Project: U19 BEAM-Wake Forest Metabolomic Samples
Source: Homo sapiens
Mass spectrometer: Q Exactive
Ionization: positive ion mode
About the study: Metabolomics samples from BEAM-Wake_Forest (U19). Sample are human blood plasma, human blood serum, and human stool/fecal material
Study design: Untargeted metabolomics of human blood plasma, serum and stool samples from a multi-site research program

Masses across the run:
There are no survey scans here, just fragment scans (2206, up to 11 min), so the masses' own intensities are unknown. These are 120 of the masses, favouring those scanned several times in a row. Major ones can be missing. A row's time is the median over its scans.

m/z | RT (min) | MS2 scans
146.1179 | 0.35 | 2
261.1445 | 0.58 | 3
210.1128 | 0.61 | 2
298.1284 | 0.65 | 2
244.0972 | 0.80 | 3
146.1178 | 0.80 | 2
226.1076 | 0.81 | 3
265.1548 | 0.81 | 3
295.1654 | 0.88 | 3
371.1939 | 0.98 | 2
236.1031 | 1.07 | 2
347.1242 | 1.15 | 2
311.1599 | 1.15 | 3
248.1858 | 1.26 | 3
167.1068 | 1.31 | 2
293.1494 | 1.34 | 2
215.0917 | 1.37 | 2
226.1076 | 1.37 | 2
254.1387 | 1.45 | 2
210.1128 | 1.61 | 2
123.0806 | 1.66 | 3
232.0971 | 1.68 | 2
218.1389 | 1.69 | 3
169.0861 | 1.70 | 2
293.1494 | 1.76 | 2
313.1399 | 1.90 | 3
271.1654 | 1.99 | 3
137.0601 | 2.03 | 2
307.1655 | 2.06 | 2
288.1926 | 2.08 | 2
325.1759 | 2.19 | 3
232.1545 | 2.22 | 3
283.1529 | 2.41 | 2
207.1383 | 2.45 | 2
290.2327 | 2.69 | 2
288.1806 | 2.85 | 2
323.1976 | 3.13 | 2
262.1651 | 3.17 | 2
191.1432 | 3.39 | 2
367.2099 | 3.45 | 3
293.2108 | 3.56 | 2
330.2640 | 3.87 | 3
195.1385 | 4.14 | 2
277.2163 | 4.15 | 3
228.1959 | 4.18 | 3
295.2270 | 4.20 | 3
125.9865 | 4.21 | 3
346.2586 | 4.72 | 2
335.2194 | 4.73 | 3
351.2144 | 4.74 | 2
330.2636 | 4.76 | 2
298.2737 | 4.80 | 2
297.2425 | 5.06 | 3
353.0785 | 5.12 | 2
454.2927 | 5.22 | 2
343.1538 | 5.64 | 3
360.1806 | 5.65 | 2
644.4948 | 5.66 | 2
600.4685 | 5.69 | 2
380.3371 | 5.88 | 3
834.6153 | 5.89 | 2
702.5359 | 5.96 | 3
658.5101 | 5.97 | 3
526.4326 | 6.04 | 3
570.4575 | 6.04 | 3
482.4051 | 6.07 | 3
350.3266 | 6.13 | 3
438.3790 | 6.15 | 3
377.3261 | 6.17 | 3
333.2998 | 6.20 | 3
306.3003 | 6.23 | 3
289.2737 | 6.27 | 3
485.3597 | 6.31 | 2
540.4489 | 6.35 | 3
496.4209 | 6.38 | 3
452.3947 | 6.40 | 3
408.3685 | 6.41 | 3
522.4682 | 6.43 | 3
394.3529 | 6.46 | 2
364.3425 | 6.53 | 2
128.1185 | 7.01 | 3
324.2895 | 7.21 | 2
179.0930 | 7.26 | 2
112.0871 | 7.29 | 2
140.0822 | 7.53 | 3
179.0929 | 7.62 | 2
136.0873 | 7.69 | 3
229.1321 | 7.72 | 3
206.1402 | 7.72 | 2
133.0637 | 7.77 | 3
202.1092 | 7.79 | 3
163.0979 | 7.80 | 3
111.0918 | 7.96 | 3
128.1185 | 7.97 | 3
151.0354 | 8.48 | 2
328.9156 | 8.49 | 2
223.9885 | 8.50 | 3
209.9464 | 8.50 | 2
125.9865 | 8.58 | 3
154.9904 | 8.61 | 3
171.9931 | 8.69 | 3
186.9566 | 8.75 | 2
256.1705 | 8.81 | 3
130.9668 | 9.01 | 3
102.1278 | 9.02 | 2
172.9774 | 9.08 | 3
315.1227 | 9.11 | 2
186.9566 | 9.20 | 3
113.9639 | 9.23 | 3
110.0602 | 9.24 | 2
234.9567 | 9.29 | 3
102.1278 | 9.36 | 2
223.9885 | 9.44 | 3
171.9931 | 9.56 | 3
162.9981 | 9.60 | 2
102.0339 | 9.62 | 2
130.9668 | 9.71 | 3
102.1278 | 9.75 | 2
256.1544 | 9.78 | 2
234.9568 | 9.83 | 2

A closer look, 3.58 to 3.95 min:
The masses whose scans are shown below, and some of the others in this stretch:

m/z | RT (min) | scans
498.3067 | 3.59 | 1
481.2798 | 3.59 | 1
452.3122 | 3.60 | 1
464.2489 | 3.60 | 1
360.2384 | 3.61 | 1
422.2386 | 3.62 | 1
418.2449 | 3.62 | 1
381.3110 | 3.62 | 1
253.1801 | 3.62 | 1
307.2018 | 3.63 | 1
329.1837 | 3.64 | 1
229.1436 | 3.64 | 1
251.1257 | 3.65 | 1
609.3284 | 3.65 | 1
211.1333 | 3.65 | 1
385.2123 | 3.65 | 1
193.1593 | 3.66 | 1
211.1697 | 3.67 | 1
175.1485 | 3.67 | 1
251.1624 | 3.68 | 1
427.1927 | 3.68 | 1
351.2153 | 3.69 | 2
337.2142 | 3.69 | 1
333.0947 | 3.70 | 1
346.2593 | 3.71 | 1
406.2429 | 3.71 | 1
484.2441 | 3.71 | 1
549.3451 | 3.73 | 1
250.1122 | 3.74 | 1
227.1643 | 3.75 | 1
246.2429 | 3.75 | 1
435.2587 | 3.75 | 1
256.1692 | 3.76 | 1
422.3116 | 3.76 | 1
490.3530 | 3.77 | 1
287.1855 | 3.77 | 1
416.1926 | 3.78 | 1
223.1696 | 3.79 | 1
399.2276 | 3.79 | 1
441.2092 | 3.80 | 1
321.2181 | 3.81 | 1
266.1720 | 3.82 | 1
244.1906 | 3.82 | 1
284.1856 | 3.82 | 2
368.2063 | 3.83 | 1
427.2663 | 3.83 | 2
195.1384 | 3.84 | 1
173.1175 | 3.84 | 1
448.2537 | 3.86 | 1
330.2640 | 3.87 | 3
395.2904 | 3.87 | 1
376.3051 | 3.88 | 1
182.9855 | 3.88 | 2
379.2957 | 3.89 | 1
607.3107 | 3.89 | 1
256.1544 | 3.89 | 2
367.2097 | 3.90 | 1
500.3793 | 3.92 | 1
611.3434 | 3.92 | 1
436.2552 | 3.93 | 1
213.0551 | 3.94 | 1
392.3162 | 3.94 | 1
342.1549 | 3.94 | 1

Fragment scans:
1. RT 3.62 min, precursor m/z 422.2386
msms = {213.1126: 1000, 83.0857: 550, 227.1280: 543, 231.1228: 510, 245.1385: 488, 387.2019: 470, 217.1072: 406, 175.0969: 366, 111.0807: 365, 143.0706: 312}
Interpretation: Ion formula C19H36NO9+; adduct and structure open. Confidence 1.00. Likely class: Glycerolipids.
Annotated peaks: 83.0857 = C6H11+; 111.0807 = C7H11O+; 143.0706 = C7H11O3+; 175.0969 = C8H15O4+; 213.1126 = C11H17O4+; 217.1072 = C10H17O5+; 227.1280 = C12H19O4+ (loss of C7H17NO5); 231.1228 = C11H19O5+ (loss of C8H17NO4); 245.1385 = C12H21O5+ (loss of C7H15NO4); 387.2019 = C19H31O8+ (loss of H2O + NH3)

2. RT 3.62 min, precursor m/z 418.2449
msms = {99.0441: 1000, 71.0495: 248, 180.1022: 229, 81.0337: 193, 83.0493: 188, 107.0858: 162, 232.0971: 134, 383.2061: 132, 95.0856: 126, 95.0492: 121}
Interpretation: Ion formula C20H36NO8+; adduct and structure open. Confidence 0.96.
Annotated peaks: 71.0495 = C4H7O+; 81.0337 = C5H5O+; 83.0493 = C5H7O+; 95.0492 = C6H7O+; 95.0856 = C7H11+; 99.0441 = C5H7O2+; 107.0858 = C8H11+; 180.1022 = C10H14NO2+; 383.2061 = C20H31O7+ (loss of H2O + NH3)

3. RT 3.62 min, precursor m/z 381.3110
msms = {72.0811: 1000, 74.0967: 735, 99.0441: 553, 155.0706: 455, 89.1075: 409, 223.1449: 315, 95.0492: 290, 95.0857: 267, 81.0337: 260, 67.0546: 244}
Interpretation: Tentative composition C22H41N2O3+. This scan alone may not settle the call. Confidence 0.78.
Annotated peaks: 67.0546 = C5H7+; 72.0811 = C4H10N+; 74.0967 = C4H12N+; 81.0337 = C5H5O+; 89.1075 = C4H13N2+; 95.0492 = C6H7O+; 95.0857 = C7H11+; 99.0441 = C5H7O2+; 155.0706 = C8H11O3+; 223.1449 = C12H19N2O2+ (loss of C10H22O)

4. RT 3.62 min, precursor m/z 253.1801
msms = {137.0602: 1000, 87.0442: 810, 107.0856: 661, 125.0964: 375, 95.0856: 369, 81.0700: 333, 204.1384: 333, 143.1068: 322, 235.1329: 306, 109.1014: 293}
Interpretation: Ion formula C15H25O3+; adduct and structure open. Confidence 1.00.
Annotated peaks: 81.0700 = C6H9+ (loss of C9H16O3); 87.0442 = C4H7O2+ (loss of C11H18O); 95.0856 = C7H11+ (loss of C8H14O3); 107.0856 = C8H11+ (loss of C7H14O3); 109.1014 = C8H13+ (loss of C7H12O3); 125.0964 = C8H13O+ (loss of C7H12O2); 137.0602 = C8H9O2+ (loss of C7H16O); 143.1068 = C8H15O2+ (loss of C7H10O)

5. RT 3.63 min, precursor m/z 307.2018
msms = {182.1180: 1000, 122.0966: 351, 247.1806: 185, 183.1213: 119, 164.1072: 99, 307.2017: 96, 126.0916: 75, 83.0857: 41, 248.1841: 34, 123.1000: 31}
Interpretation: Tentative composition C17H27N2O3+. Confidence 0.51.
Annotated peaks: 83.0857 = C6H11+; 122.0966 = C8H12N+ (loss of C9H15NO3); 126.0916 = C7H12NO+ (loss of C10H15NO2); 164.1072 = C10H14NO+ (loss of C7H13NO2); 182.1180 = C10H16NO2+ (loss of C7H11NO); 247.1806 = C15H23N2O+ (loss of C2H4O2); 307.2017 = C17H27N2O3+ precursor

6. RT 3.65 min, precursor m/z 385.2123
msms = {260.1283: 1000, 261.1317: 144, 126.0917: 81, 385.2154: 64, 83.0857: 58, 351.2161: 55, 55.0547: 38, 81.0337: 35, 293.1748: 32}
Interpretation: Tentative composition C22H29N2O4+. This spectrum alone may not be enough to confirm it. Confidence 0.57.
Annotated peaks: 83.0857 = C6H11+; 126.0917 = C7H12NO+; 260.1283 = C15H18NO3+ (loss of C7H11NO); 385.2154 = C22H29N2O4+ precursor

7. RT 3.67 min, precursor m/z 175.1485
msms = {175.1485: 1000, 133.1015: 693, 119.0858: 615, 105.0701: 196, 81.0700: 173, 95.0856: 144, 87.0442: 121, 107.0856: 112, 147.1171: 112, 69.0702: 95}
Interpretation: Ion formula C13H19+; adduct and structure open. Confidence 1.00.
Annotated peaks: 69.0702 = C5H9+ (loss of C8H10); 81.0700 = C6H9+ (loss of C7H10); 95.0856 = C7H11+ (loss of C6H8); 105.0701 = C8H9+ (loss of C5H10); 107.0856 = C8H11+ (loss of C5H8); 119.0858 = C9H11+ (loss of C4H8); 133.1015 = C10H13+ (loss of C3H6); 147.1171 = C11H15+ (loss of C2H4); 175.1485 = C13H19+ precursor

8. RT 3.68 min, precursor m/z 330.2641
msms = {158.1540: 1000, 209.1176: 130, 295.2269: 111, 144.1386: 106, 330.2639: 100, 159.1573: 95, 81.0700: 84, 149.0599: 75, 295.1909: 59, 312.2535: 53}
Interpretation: C18H36NO4+; most likely C18H35NO4 as [M+H]+. No structure assigned. Confidence 0.83.
Annotated peaks: 81.0700 = C6H9+; 144.1386 = C8H18NO+ (loss of C10H18O3); 149.0599 = C9H9O2+; 158.1540 = C9H20NO+ (loss of C9H16O3); 295.2269 = C18H31O3+ (loss of H2O + NH3); 312.2535 = C18H34NO3+ (loss of H2O); 330.2639 = C18H36NO4+ precursor

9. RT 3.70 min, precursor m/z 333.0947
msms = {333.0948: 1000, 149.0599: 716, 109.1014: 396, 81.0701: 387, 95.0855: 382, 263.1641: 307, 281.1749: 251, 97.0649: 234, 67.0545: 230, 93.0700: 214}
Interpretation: Small ions: 109.1014 C8H13+, 97.0649 C6H9O+, 95.0855 C7H11+, 93.0700 C7H9+, 81.0701 C6H9+, 67.0545 C5H7+. Formula candidates: C10H22O10P+, score 0.48; C15H18NaO7+, score 0.14; C12H22KO8+, score 0.13.

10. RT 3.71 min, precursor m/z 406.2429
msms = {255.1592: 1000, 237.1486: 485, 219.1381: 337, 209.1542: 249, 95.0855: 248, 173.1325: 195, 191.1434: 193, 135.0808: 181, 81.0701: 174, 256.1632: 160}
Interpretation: C19H36NO8+; most likely C19H32O8 as [M+NH4]+. No structure assigned. Confidence 0.93.
Annotated peaks: 81.0701 = C6H9+; 95.0855 = C7H11+; 135.0808 = C9H11O+; 173.1325 = C13H17+; 191.1434 = C13H19O+; 209.1542 = C13H21O2+ (loss of C6H15NO6); 219.1381 = C14H19O2+; 255.1592 = C14H23O4+ (loss of C5H13NO4)

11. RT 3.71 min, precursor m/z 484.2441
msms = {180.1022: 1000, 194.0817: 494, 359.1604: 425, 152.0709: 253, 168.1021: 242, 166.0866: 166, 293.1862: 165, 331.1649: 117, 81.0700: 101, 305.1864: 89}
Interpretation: C26H34N3O6+; most likely C26H33N3O6 as [M+H]+. No structure assigned. Confidence 0.80.
Annotated peaks: 81.0700 = C6H9+; 152.0709 = C8H10NO2+; 166.0866 = C9H12NO2+; 168.1021 = C9H14NO2+; 180.1022 = C10H14NO2+; 194.0817 = C10H12NO3+; 293.1862 = C16H25N2O3+ (loss of C10H9NO3); 305.1864 = C17H25N2O3+ (loss of C9H9NO3); 331.1649 = C18H23N2O4+ (loss of C8H11NO2); 359.1604 = C19H23N2O5+ (loss of C7H11NO)

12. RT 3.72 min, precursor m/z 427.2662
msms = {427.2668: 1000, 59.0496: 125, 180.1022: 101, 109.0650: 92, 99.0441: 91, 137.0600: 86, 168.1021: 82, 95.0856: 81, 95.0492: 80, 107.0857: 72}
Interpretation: Small ions: 137.0600 C8H9O2+, 109.0650 C7H9O+, 107.0857 C8H11+, 99.0441 C5H7O2+, 95.0856 C7H11+, 95.0492 C6H7O+, 59.0496 C3H7O+.

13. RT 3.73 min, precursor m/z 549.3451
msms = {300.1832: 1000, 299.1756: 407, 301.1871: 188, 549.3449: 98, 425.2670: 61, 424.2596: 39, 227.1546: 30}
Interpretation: Tentative composition C32H45N4O4+. Confidence 0.85. Likely class: Tetrapyrroles and derivatives. This scan alone may not settle the call.
Annotated peaks: 299.1756 = C18H23N2O2+; 300.1832 = C18H24N2O2+•; 549.3449 = C32H45N4O4+ precursor

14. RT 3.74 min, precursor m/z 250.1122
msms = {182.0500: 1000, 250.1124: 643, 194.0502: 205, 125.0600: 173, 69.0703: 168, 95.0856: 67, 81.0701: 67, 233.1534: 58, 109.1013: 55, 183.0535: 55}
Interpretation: [M+H]+ of C11H15N5S; best candidate, uncertain: N-(3-methylbut-2-enyl)-2-methylsulfanyl-7H-purin-6-amine, CSc1nc(NCC=C(C)C)c2[nH]cnc2n1. Confidence 0.54.
Ranked candidates for C11H15N5S [M+H]+: 54% N-(3-methylbut-2-enyl)-2-methylsulfanyl-7H-purin-6-amine, CSc1nc(NCC=C(C)C)c2[nH]cnc2n1; 46% not listed
Annotated peaks: 69.0703 = C5H9+ (loss of C6H7N5S); 81.0701 = C6H9+ (loss of C5H7N5S); 95.0856 = C7H11+ (loss of C4H5N5S); 109.1013 = C8H13+ (loss of C3H3N5S); 182.0500 = C6H8N5S+ (loss of C5H8); 194.0502 = C7H8N5S+ (loss of C4H8); 250.1124 = C11H16N5S+ precursor

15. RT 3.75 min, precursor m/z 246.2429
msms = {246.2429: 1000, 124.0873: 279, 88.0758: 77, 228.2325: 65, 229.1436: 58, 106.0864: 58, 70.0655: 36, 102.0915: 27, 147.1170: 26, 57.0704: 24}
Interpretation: Ion formula C14H32NO2+; adduct and structure open.

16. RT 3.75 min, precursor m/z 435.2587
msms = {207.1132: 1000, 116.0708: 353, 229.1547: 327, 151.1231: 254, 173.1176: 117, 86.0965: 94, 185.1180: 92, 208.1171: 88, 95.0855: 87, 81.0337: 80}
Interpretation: Tentative composition C22H35N4O5+. Confidence 0.50.
Annotated peaks: 81.0337 = C5H5O+; 86.0965 = C5H12N+; 95.0855 = C7H11+; 116.0708 = C5H10NO2+; 151.1231 = C9H15N2+; 173.1176 = C9H17O3+; 185.1180 = C10H17O3+; 207.1132 = C11H15N2O2+; 229.1547 = C11H21N2O3+

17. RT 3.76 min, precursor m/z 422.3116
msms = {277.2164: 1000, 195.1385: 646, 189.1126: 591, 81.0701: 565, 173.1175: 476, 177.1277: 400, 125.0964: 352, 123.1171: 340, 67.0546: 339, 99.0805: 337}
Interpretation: Likely the lipid MG 18:1;O3 (C21H40O7, [M+NH4]+). Confidence 0.84.
Annotated peaks: 67.0546 = C5H7+; 81.0701 = C6H9+; 99.0805 = C6H11O+; 123.1171 = C9H15+; 125.0964 = C8H13O+; 173.1175 = C9H17O3+; 177.1277 = C12H17O+; 189.1126 = C9H17O4+; 195.1385 = C12H19O2+; 277.2164 = C18H29O2+

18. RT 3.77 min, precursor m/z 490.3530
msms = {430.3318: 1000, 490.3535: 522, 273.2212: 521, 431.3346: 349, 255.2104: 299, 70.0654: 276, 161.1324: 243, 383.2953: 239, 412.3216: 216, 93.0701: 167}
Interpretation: C29H48NO5+; most likely C29H47NO5 as [M+H]+. No structure assigned. Confidence 0.85. Likely class: Steroids and steroid derivatives.
Ranked candidates for C29H47NO5 [M+H]+: 15% CC(=O)OC1CC(CO)CNC12OC1CC3C4CCC5CC(O)CCC5(C)C4CCC3(C)C1C2C (in silico); 3% CC(=O)OC1CCC2(C)C(CCC3C2CCC2(C)C3CC3OC4(NCC(CO)CC4O)C(C)C32)C1 (in silico); 82% not listed
Annotated peaks: 70.0654 = C4H8N+; 93.0701 = C7H9+; 161.1324 = C12H17+; 255.2104 = C19H27+; 273.2212 = C19H29O+; 383.2953 = C26H39O2+ (loss of C3H9NO3); 412.3216 = C27H42NO2+ (loss of C2H6O3); 430.3318 = C27H44NO3+ (loss of C2H4O2); 490.3535 = C29H48NO5+ precursor

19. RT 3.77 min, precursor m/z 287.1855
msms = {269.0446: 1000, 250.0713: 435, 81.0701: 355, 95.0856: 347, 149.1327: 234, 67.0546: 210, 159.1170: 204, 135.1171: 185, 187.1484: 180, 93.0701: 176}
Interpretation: C15H27O5+; most likely C15H26O5 as [M+H]+. No structure assigned. This scan alone may not settle the call. Confidence 0.74.
Annotated peaks: 67.0546 = C5H7+; 81.0701 = C6H9+; 93.0701 = C7H9+ (loss of C8H18O5); 95.0856 = C7H11+ (loss of C8H16O5); 135.1171 = C10H15+ (loss of C5H12O5); 149.1327 = C11H17+ (loss of C4H10O5); 159.1170 = C12H15+; 187.1484 = C14H19+

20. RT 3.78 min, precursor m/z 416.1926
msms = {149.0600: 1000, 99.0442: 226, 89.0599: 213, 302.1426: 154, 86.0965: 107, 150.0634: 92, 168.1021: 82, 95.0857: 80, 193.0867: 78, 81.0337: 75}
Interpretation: C19H30NO9+; most likely C19H26O9 as [M+NH4]+. No structure assigned. Confidence 0.89. Likely class: Benzene and substituted derivatives.
Ranked candidates for C19H26O9 [M+NH4]+: 11% O=C(CCC(=O)OCCOCCOC(=O)c1ccccc1)OCCOCCO (in silico); 89% not listed
Annotated peaks: 81.0337 = C5H5O+; 89.0599 = C4H9O2+; 95.0857 = C7H11+; 99.0442 = C5H7O2+; 149.0600 = C9H9O2+; 168.1021 = C9H14NO2+; 193.0867 = C11H13O3+

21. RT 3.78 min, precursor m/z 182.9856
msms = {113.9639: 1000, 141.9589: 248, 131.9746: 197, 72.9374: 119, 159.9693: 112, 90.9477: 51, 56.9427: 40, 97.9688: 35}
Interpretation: Likely inorganic or metal-containing ion. Confidence 0.80.

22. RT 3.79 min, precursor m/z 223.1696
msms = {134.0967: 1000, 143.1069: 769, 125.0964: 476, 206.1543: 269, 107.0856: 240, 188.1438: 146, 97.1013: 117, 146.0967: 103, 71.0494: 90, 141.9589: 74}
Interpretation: C14H23O2+; most likely C14H22O2 as [M+H]+. No structure assigned. Confidence 0.76.
Annotated peaks: 71.0494 = C4H7O+ (loss of C10H16O); 97.1013 = C7H13+ (loss of C7H10O2); 107.0856 = C8H11+ (loss of C6H12O2); 125.0964 = C8H13O+ (loss of C6H10O); 143.1069 = C8H15O2+ (loss of C6H8)

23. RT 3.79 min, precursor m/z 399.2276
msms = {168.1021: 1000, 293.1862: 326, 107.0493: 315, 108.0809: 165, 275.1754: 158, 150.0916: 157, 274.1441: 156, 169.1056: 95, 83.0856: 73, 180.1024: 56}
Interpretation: C23H31N2O4+; most likely C23H30N2O4 as [M+H]+. No structure assigned. Confidence 0.83.
Annotated peaks: 83.0856 = C6H11+; 107.0493 = C7H7O+; 108.0809 = C7H10N+; 150.0916 = C9H12NO+; 168.1021 = C9H14NO2+; 180.1024 = C10H14NO2+; 274.1441 = C16H20NO3+ (loss of C7H11NO); 275.1754 = C16H23N2O2+ (loss of C7H8O2); 293.1862 = C16H25N2O3+ (loss of C7H6O)

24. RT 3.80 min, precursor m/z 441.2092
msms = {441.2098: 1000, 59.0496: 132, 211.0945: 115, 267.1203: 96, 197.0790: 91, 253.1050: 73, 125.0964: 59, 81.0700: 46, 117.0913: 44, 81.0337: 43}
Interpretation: Small ions: 125.0964 C8H13O+, 117.0913 C6H13O2+, 81.0700 C6H9+, 81.0337 C5H5O+, 59.0496 C3H7O+.

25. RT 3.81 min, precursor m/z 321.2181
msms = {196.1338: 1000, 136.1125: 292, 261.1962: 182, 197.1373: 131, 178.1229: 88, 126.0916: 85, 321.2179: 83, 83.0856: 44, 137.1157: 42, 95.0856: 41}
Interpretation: Tentative composition C18H29N2O3+. Confidence 0.81.
Annotated peaks: 83.0856 = C6H11+; 95.0856 = C7H11+; 126.0916 = C7H12NO+ (loss of C11H17NO2); 136.1125 = C9H14N+ (loss of C9H15NO3); 178.1229 = C11H16NO+ (loss of C7H13NO2); 196.1338 = C11H18NO2+ (loss of C7H11NO); 261.1962 = C16H25N2O+ (loss of C2H4O2); 321.2179 = C18H29N2O3+ precursor

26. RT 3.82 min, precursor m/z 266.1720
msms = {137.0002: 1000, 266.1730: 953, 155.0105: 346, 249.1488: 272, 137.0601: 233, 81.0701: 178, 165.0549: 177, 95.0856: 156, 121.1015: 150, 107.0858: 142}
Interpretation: Tentative composition C13H25NNaO3+. Another ion of the same compound would help confirm this.

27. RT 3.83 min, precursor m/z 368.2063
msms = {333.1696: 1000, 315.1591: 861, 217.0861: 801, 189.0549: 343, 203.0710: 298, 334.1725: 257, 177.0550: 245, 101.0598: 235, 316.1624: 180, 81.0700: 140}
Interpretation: C19H30NO6+; most likely C19H26O6 as [M+NH4]+. No structure assigned. Confidence 0.96.
Annotated peaks: 81.0700 = C6H9+; 101.0598 = C5H9O2+; 177.0550 = C10H9O3+ (loss of C9H21NO3); 189.0549 = C11H9O3+; 315.1591 = C19H23O4+ (loss of 2 H2O + NH3); 333.1696 = C19H25O5+ (loss of H2O + NH3)

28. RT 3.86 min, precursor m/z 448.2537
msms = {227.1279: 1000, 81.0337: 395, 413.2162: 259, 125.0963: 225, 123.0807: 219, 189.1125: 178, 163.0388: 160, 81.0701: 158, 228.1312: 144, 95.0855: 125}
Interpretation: Tentative composition C21H38NO9+.
Annotated peaks: 81.0337 = C5H5O+; 81.0701 = C6H9+; 95.0855 = C7H11+; 123.0807 = C8H11O+; 125.0963 = C8H13O+; 163.0388 = C9H7O3+; 189.1125 = C9H17O4+; 227.1279 = C12H19O4+; 413.2162 = C21H33O8+ (loss of H2O + NH3)

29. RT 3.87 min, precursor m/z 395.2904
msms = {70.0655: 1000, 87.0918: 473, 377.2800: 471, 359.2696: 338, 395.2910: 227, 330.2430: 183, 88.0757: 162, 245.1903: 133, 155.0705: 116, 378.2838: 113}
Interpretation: C22H39N2O4+; most likely C22H38N2O4 as [M+H]+. No structure assigned. Confidence 0.82.
Annotated peaks: 70.0655 = C4H8N+; 87.0918 = C4H11N2+; 88.0757 = C4H10NO+; 155.0705 = C8H11O3+; 245.1903 = C17H25O+ (loss of C5H14N2O3); 330.2430 = C21H32NO2+; 359.2696 = C22H35N2O2+ (loss of 2 H2O); 377.2800 = C22H37N2O3+ (loss of H2O); 395.2910 = C22H39N2O4+ precursor

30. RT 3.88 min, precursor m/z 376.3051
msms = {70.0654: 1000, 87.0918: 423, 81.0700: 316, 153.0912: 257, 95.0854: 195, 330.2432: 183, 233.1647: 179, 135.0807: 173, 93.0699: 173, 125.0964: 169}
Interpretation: Tentative composition C20H42NO5+. Confidence 0.59.
Annotated peaks: 81.0700 = C6H9+; 93.0699 = C7H9+; 95.0854 = C7H11+; 125.0964 = C8H13O+; 135.0807 = C9H11O+; 153.0912 = C9H13O2+

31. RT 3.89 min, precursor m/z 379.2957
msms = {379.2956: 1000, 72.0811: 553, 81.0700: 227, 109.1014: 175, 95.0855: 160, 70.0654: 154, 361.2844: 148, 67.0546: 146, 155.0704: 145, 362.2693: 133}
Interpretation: C22H39N2O3+; most likely C22H38N2O3 as [M+H]+. No structure assigned. Confidence 0.84.
Annotated peaks: 67.0546 = C5H7+; 70.0654 = C4H8N+; 72.0811 = C4H10N+; 81.0700 = C6H9+; 95.0855 = C7H11+; 109.1014 = C8H13+; 155.0704 = C8H11O3+; 361.2844 = C22H37N2O2+ (loss of H2O); 362.2693 = C22H36NO3+ (loss of NH3); 379.2956 = C22H39N2O3+ precursor

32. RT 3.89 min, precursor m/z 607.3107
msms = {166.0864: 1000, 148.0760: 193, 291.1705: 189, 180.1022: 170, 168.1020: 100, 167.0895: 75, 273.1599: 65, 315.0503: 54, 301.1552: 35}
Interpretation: Ion formula C33H43N4O7+; adduct and structure open. Confidence 0.97. Likely class: Tetrapyrroles and derivatives.
Annotated peaks: 148.0760 = C9H10NO+; 166.0864 = C9H12NO2+; 168.1020 = C9H14NO2+; 180.1022 = C10H14NO2+; 273.1599 = C16H21N2O2+; 291.1705 = C16H23N2O3+; 315.0503 = C16H11O7+

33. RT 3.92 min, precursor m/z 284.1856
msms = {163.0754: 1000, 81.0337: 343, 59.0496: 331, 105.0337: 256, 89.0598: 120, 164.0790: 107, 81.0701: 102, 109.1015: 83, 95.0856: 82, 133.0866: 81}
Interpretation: C15H26NO4+; most likely C15H22O4 as [M+NH4]+. No structure assigned. Confidence 0.84.
Annotated peaks: 59.0496 = C3H7O+; 81.0337 = C5H5O+; 81.0701 = C6H9+; 95.0856 = C7H11+ (loss of C8H15NO4); 105.0337 = C7H5O+; 109.1015 = C8H13+ (loss of C7H13NO4)

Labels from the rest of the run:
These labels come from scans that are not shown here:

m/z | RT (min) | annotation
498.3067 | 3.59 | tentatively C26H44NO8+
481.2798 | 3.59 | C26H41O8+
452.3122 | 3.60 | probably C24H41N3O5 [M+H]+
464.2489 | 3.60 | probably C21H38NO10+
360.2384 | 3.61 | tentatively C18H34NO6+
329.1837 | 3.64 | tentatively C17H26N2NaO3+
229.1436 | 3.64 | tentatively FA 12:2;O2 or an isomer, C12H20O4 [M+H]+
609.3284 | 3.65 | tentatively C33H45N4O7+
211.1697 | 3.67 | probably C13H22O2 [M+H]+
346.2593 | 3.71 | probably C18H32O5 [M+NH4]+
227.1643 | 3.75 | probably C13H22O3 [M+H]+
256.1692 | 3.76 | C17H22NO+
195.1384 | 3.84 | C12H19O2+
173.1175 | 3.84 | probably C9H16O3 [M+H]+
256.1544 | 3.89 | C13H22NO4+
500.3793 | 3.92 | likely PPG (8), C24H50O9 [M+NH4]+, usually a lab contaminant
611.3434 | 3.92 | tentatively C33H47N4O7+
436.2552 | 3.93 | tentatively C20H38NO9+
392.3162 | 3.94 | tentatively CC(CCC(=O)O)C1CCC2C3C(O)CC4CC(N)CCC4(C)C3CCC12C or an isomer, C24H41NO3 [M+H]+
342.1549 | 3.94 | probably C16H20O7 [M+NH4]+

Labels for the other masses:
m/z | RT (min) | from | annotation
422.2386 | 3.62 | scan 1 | C19H36NO9+
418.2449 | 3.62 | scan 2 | C20H36NO8+
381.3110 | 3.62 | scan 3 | tentatively C22H41N2O3+
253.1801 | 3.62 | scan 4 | C15H25O3+
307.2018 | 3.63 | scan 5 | tentatively C17H27N2O3+
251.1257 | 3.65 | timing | probably [M+Na]+ of the molecule that gives 229.1436 (tentatively FA 12:2;O2 or an isomer)
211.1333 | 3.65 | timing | probably [M+H-H2O]+ of the molecule that gives 229.1436 (tentatively FA 12:2;O2 or an isomer)
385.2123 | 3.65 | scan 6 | tentatively C22H29N2O4+
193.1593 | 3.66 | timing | probably [M+H-H2O]+ of the molecule that gives 211.1697 (C13H22O2)
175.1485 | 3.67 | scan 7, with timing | probably [M+H-2H2O]+ of the molecule that gives 211.1697 (C13H22O2)
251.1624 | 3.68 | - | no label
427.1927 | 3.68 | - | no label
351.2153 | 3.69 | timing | probably [M+Na]+ of the molecule that gives 346.2593 (C18H32O5)
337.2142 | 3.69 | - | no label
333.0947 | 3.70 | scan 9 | no label
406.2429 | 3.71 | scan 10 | probably C19H32O8 [M+NH4]+
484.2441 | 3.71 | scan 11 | probably C26H33N3O6 [M+H]+
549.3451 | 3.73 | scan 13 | tentatively C32H45N4O4+
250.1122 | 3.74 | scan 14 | tentatively N-(3-methylbut-2-enyl)-2-methylsulfanyl-7H-purin-6-amine, C11H15N5S [M+H]+
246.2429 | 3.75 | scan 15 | probably C14H32NO2+
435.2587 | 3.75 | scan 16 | tentatively C22H35N4O5+
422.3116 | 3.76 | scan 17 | likely MG 18:1;O3, C21H40O7 [M+NH4]+
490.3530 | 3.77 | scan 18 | probably C29H47NO5 [M+H]+
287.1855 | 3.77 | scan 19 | probably C15H26O5 [M+H]+
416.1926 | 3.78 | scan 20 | probably C19H26O9 [M+NH4]+
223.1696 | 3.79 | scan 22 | probably C14H22O2 [M+H]+
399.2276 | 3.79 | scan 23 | probably C23H30N2O4 [M+H]+
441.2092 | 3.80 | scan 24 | no label
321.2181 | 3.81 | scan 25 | tentatively C18H29N2O3+
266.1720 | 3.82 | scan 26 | tentatively C13H25NNaO3+
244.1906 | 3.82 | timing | probably [M+NH4]+ of the molecule that gives 227.1643 (C13H22O3)
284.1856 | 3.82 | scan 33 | probably C15H22O4 [M+NH4]+
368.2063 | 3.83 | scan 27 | probably C19H26O6 [M+NH4]+
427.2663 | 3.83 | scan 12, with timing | probably [M+Na]+ of the molecule that gives 422.3116 (likely MG 18:1;O3)
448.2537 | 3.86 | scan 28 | tentatively C21H38NO9+
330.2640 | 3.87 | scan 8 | probably C18H35NO4 [M+H]+
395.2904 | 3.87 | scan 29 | probably C22H38N2O4 [M+H]+
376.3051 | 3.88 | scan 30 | tentatively C20H42NO5+
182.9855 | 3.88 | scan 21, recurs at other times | probably an inorganic or metal-containing ion (perhaps background, or a peak's tail)
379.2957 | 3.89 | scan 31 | probably C22H38N2O3 [M+H]+
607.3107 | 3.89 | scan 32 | C33H43N4O7+
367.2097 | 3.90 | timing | probably [2M+Na]+ of the molecule that gives 173.1175 (C9H16O3)
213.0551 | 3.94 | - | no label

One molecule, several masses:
- At 3.64 min, 3 masses probably come from one molecule, tentatively FA 12:2;O2 or an isomer (C12H20O4): 229.1436 [M+H]+, 251.1257 [M+Na]+ and 211.1333 [M+H-H2O]+.
- At 3.67 min, 3 masses probably come from one molecule, C13H22O2: 211.1697 [M+H]+, 193.1593 [M+H-H2O]+ and 175.1485 [M+H-2H2O]+.
- At 3.71 min, 2 masses probably come from one molecule, C18H32O5: 346.2593 [M+NH4]+ and 351.2153 [M+Na]+.
- At 3.75 min, 2 masses probably come from one molecule, C13H22O3: 227.1643 [M+H]+ and 244.1906 [M+NH4]+.
- At 3.76 min, 2 masses probably come from one molecule, likely MG 18:1;O3 (C21H40O7): 422.3116 [M+NH4]+ and 427.2663 [M+Na]+.
- At 3.84 min, 2 masses probably come from one molecule, C9H16O3: 173.1175 [M+H]+ and 367.2097 [2M+Na]+.